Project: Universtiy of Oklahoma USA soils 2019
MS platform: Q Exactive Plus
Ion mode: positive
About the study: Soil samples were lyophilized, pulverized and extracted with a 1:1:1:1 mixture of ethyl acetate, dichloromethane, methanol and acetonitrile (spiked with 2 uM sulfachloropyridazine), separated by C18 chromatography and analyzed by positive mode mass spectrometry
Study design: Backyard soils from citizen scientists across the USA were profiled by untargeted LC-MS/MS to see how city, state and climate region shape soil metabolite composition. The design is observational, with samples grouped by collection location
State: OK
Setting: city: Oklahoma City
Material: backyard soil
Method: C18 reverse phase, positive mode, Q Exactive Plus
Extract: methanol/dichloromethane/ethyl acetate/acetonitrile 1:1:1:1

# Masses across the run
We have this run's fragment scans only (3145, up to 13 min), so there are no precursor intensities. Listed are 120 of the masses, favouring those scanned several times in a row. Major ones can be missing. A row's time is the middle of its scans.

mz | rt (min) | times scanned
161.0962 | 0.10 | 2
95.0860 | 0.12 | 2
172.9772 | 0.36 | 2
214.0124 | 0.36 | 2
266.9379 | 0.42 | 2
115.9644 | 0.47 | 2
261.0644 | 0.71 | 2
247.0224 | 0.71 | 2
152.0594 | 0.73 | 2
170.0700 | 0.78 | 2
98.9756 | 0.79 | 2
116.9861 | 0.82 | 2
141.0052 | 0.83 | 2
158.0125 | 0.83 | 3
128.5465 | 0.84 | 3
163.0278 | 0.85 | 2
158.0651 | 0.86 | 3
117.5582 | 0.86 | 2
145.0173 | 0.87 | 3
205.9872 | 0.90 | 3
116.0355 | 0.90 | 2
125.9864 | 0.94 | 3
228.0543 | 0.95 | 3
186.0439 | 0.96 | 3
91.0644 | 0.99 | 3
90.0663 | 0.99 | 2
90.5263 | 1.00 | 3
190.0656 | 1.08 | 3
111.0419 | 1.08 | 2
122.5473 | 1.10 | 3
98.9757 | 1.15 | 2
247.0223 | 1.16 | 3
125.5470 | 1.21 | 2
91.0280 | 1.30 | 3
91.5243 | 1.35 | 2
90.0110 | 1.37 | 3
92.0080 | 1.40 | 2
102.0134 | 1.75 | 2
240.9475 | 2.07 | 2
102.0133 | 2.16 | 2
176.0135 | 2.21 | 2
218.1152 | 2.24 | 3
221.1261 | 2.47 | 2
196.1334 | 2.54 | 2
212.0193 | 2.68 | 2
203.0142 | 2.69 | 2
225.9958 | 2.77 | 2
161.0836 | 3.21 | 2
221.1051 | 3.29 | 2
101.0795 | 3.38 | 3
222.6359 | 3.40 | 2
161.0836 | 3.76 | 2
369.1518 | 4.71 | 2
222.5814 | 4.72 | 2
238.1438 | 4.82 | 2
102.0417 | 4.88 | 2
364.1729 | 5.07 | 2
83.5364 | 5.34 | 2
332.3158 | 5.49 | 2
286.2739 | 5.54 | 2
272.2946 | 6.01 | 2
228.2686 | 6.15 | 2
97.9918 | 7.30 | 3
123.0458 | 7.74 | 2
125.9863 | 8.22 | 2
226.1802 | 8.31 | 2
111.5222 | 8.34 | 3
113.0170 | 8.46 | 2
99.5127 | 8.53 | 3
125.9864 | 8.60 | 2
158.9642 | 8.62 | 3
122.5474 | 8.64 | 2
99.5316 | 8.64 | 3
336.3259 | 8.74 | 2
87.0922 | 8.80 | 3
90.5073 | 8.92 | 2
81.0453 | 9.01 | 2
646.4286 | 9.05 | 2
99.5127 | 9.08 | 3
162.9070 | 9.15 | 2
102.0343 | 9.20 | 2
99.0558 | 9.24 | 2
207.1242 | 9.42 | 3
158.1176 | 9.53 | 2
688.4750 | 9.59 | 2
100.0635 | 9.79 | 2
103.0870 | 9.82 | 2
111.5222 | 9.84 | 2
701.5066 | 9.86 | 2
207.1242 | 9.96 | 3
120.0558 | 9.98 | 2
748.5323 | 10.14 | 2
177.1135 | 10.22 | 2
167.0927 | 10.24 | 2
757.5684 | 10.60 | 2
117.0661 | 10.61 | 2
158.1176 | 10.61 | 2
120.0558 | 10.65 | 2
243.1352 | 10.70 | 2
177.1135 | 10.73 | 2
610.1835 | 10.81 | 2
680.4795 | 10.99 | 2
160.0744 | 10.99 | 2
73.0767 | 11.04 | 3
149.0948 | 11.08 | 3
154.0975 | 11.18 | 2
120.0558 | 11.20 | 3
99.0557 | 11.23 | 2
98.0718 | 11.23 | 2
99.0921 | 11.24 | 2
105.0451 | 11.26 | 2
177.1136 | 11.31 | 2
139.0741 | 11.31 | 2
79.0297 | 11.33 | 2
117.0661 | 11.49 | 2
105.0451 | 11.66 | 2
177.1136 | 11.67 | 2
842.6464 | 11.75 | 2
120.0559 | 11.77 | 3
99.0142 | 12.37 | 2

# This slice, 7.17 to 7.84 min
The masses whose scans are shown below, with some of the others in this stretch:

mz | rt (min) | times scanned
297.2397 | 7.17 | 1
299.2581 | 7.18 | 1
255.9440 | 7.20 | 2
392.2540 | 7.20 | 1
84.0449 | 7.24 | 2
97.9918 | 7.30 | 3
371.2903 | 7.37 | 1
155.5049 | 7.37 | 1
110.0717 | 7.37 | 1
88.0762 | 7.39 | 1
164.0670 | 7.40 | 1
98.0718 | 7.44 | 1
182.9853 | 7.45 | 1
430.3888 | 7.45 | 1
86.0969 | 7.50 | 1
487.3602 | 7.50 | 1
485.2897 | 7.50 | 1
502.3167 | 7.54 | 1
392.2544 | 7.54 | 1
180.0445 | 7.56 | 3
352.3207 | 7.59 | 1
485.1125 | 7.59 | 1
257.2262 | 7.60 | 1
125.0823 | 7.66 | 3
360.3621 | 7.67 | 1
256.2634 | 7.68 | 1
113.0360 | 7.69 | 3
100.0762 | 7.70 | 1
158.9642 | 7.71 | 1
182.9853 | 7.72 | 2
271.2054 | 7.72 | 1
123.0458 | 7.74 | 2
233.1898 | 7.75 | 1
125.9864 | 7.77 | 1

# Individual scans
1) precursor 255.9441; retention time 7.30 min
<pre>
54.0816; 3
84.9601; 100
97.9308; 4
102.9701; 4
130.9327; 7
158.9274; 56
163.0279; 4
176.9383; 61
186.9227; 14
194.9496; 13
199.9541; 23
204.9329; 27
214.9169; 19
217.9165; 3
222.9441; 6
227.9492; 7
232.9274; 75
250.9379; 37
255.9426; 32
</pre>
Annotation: Likely inorganic or metal-containing ion.

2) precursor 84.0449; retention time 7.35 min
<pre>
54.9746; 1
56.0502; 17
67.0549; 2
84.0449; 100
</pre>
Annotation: Ion formula C4H6NO+; adduct and structure open. This scan alone may not settle the call.
Assigned peaks: 84.0449 C4H6NO+ precursor; 56.0502 C3H6N+ (CO lost)

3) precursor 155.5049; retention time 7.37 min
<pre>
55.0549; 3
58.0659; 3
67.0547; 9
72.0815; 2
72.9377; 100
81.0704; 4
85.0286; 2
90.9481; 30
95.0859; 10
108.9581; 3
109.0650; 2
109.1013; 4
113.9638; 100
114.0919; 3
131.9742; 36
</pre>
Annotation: Likely inorganic or metal-containing ion.

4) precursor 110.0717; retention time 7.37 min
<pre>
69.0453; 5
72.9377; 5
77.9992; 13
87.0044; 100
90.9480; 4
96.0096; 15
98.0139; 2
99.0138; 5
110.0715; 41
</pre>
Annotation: C5H8N3+; most likely C5H7N3 as [M+H]+. No structure assigned. Some main peaks are unassigned, so the spectrum may be mixed.

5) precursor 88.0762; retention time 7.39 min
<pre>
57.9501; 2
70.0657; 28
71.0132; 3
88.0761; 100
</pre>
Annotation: C4H10NO+; most likely C4H9NO as [M+H]+. No structure assigned.
Assigned peaks: 88.0761 C4H10NO+ precursor; 70.0657 C4H8N+ (H2O lost)
Ranked candidates for C4H9NO [M+H]+: 2-(1-Aziridinyl)ethanol, OCCN1CC1: 0.28; (1-methylaziridin-2-yl)methanol, CN1CC1CO: 0.05; 2-aminobut-3-en-2-ol, C=CC(C)(N)O: 0.05; something else: 0.62

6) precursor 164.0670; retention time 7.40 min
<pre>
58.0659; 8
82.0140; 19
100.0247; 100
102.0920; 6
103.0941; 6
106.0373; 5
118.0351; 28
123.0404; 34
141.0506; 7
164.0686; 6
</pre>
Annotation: Probably not a sample metabolite as such: magnesium adduct ion, MgC6H10N3O+.

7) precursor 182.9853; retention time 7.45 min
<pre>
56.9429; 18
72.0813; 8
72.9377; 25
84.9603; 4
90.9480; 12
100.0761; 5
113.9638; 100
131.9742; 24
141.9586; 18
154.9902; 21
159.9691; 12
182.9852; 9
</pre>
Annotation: Likely inorganic or metal-containing ion.

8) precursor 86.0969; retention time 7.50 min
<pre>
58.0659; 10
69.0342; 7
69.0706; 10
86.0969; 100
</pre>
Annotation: C5H12N+; most likely C5H11N as [M+H]+. No structure assigned.
Assigned peaks: 86.0969 C5H12N+ precursor; 69.0706 C5H9+ (NH3 lost); 58.0659 C3H8N+ (C2H4 lost)
Ranked candidates for C5H11N [M+H]+: Piperidine, C1CCNCC1: 0.41; 3-methylbutan-1-imine, CC(C)CC=N: 0.10; 2-methylbutan-1-imine, CCC(C)C=N: 0.04; something else: 0.45

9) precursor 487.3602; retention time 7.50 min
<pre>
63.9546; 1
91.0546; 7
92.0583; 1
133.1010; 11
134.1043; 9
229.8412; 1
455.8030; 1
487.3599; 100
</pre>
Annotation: C25H52NaO7+; most likely C25H52O7 as [M+Na]+. No structure assigned. Likely class: Organooxygen compounds. Another ion of the same compound would help confirm this.
Assigned peaks: 487.3599 C25H52NaO7+ precursor; 133.1010 C10H13+; 91.0546 C7H7+

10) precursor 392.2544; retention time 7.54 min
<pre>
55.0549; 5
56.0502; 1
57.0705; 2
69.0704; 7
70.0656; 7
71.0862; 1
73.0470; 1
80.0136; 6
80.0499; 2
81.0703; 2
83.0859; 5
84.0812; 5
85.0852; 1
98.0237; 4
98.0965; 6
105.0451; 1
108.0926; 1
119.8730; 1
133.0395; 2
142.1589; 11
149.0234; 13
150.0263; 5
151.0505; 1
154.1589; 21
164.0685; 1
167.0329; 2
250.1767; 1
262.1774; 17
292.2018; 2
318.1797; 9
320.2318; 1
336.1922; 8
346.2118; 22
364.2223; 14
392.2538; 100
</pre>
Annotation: Precursor loses C2H4 to 364.2223, C2H6O to 346.2118, C4H8 to 336.1922. By mass alone: 154.1589 C10H20N+, 142.1589 C9H20N+, 105.0451 C6H5N2+, 98.0965 C6H12N+, 98.0237 C4H4NO2+, 84.0812 C5H10N+, 83.0859 C6H11+, 81.0703 C6H9+, 80.0499 C5H6N+, 80.0136 C4H2NO+, 71.0862 C5H11+, 70.0656 C4H8N+, 69.0704 C5H9+, 57.0705 C4H9+, 56.0502 C3H6N+, 55.0549 C4H7+. Commonly read as 84.0812 (lysine or pipecolate immonium), 70.0656 (proline immonium), though other structures fit. Ranked ion formulas (unconfirmed): C21H34N3O4+, score 0.45.

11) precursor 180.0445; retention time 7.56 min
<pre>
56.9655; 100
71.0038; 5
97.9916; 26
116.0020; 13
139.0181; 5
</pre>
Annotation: Probably not a sample metabolite as such: calcium adduct ion, CaC6H10N3O+.

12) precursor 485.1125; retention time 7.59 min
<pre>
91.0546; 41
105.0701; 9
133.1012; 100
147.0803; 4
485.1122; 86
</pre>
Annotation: Best ion formula, uncertain: C23H21F3N2NaO3S+. Another ion of the same compound would help confirm this.
Assigned peaks: 485.1122 C23H21F3N2NaO3S+ precursor; 133.1012 C10H13+; 105.0701 C8H9+

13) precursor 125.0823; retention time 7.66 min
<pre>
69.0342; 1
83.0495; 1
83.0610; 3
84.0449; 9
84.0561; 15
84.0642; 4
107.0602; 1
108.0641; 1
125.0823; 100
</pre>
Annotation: By mass alone: 84.0449 C4H6NO+, 83.0610 C4H7N2+. Commonly read as 84.0449 (glutamate or glutamine fragment), though other structures fit.

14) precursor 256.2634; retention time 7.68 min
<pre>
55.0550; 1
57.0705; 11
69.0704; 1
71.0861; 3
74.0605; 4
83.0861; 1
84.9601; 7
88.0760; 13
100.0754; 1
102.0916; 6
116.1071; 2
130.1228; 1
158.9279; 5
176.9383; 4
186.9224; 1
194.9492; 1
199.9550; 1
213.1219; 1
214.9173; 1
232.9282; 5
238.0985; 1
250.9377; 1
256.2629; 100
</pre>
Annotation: Tentatively Palmitamide, CCCCCCCCCCCCCCCC(N)=O or a related isomer (C16H33NO, [M+H]+). Likely class: Fatty Acyls.
Assigned peaks: 256.2629 C16H34NO+ precursor; 130.1228 C7H16NO+; 116.1071 C6H14NO+; 102.0916 C5H12NO+; 100.0754 C5H10NO+; 88.0760 C4H10NO+; 83.0861 C6H11+; 74.0605 C3H8NO+; 71.0861 C5H11+; 69.0704 C5H9+; 57.0705 C4H9+; 55.0550 C4H7+

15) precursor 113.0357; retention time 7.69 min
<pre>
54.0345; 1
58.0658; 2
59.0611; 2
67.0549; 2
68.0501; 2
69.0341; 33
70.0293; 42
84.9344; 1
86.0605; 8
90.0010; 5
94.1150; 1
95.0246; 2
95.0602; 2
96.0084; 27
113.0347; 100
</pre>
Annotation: Tentatively Uracil, O=c1cc[nH]c(=O)[nH]1 (C4H4N2O2, [M+H]+).
Assigned peaks: 113.0347 C4H5N2O2+ precursor; 96.0084 C4H2NO2+ (NH3 lost); 95.0246 C4H3N2O+ (H2O lost); 70.0293 C3H4NO+ (HNCO lost)
Ranked candidates for C4H4N2O2 [M+H]+: Uracil, O=c1cc[nH]c(=O)[nH]1: 0.52; something else: 0.48

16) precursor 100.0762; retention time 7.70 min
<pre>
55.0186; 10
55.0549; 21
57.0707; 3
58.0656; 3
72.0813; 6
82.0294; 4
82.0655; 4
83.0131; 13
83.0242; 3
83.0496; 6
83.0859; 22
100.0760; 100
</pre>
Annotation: C5H10NO+; most likely C5H9NO as [M+H]+. No structure assigned.
Assigned peaks: 100.0760 C5H10NO+ precursor; 83.0496 C5H7O+ (NH3 lost); 82.0655 C5H8N+ (H2O lost); 72.0813 C4H10N+ (CO lost); 58.0656 C3H8N+ (C2H2O lost); 57.0707 C4H9+ (HNCO lost); 55.0549 C4H7+ (CH3NO lost); 55.0186 C3H3O+ (C2H7N lost)

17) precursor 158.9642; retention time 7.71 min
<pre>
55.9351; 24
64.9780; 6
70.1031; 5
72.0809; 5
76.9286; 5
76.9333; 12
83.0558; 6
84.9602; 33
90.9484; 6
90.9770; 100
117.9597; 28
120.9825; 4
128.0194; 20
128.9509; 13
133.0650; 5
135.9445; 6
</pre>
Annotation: Likely salt cluster ion.

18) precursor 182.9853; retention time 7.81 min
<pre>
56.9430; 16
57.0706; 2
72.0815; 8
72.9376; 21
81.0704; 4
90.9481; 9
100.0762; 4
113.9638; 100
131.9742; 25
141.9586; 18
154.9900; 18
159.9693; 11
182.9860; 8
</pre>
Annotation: Likely inorganic or metal-containing ion.

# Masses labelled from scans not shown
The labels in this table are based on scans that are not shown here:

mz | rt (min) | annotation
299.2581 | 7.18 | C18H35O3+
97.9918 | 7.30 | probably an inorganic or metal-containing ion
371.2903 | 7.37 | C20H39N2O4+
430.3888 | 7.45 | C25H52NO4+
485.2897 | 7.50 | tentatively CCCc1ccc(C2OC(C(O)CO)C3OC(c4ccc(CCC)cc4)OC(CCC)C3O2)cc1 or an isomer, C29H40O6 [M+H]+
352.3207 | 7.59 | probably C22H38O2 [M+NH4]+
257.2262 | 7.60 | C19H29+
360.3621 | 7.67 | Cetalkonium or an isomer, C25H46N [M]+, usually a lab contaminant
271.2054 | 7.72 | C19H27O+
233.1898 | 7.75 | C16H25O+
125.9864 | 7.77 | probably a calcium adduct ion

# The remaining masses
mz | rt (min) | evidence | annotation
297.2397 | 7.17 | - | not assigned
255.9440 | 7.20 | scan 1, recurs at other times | probably an inorganic or metal-containing ion (perhaps background, or a peak's tail)
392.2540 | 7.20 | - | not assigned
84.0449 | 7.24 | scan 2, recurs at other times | probably C4H6NO+ (perhaps background, or a peak's tail)
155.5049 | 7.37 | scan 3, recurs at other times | probably an inorganic or metal-containing ion (perhaps background, or a peak's tail)
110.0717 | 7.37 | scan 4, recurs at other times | probably C5H7N3 [M+H]+ (the spectrum may be mixed) (perhaps background, or a peak's tail)
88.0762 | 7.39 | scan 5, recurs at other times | probably C4H9NO [M+H]+ (perhaps background, or a peak's tail)
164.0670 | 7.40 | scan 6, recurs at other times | probably a magnesium adduct ion (perhaps background, or a peak's tail)
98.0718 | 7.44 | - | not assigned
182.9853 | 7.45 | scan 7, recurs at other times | probably an inorganic or metal-containing ion (perhaps background, or a peak's tail)
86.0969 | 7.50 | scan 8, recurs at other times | probably C5H11N [M+H]+ (perhaps background, or a peak's tail)
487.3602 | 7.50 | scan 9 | probably C25H52O7 [M+Na]+
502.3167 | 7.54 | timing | probably [M+NH4]+ of the molecule that gives 485.2897 (C29H40O6)
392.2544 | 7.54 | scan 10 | not assigned
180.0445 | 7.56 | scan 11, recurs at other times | probably a calcium adduct ion (perhaps background, or a peak's tail)
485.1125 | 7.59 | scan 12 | tentatively C23H21F3N2NaO3S+
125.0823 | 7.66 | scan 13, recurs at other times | not assigned (perhaps background, or a peak's tail)
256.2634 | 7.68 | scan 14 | tentatively Palmitamide or an isomer, C16H33NO [M+H]+, usually a lab contaminant
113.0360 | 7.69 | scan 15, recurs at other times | tentatively Uracil, C4H4N2O2 [M+H]+ (perhaps background, or a peak's tail)
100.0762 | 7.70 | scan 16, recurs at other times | probably C5H9NO [M+H]+ (perhaps background, or a peak's tail)
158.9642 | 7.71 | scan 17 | probably a salt cluster ion
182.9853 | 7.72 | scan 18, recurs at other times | probably an inorganic or metal-containing ion (perhaps background, or a peak's tail)
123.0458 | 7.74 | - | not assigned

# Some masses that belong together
- At 7.50 min, 2 masses probably come from one molecule, tentatively CCCc1ccc(C2OC(C(O)CO)C3OC(c4ccc(CCC)cc4)OC(CCC)C3O2)cc1 or an isomer (C29H40O6): 485.2897 [M+H]+ and 502.3167 [M+NH4]+.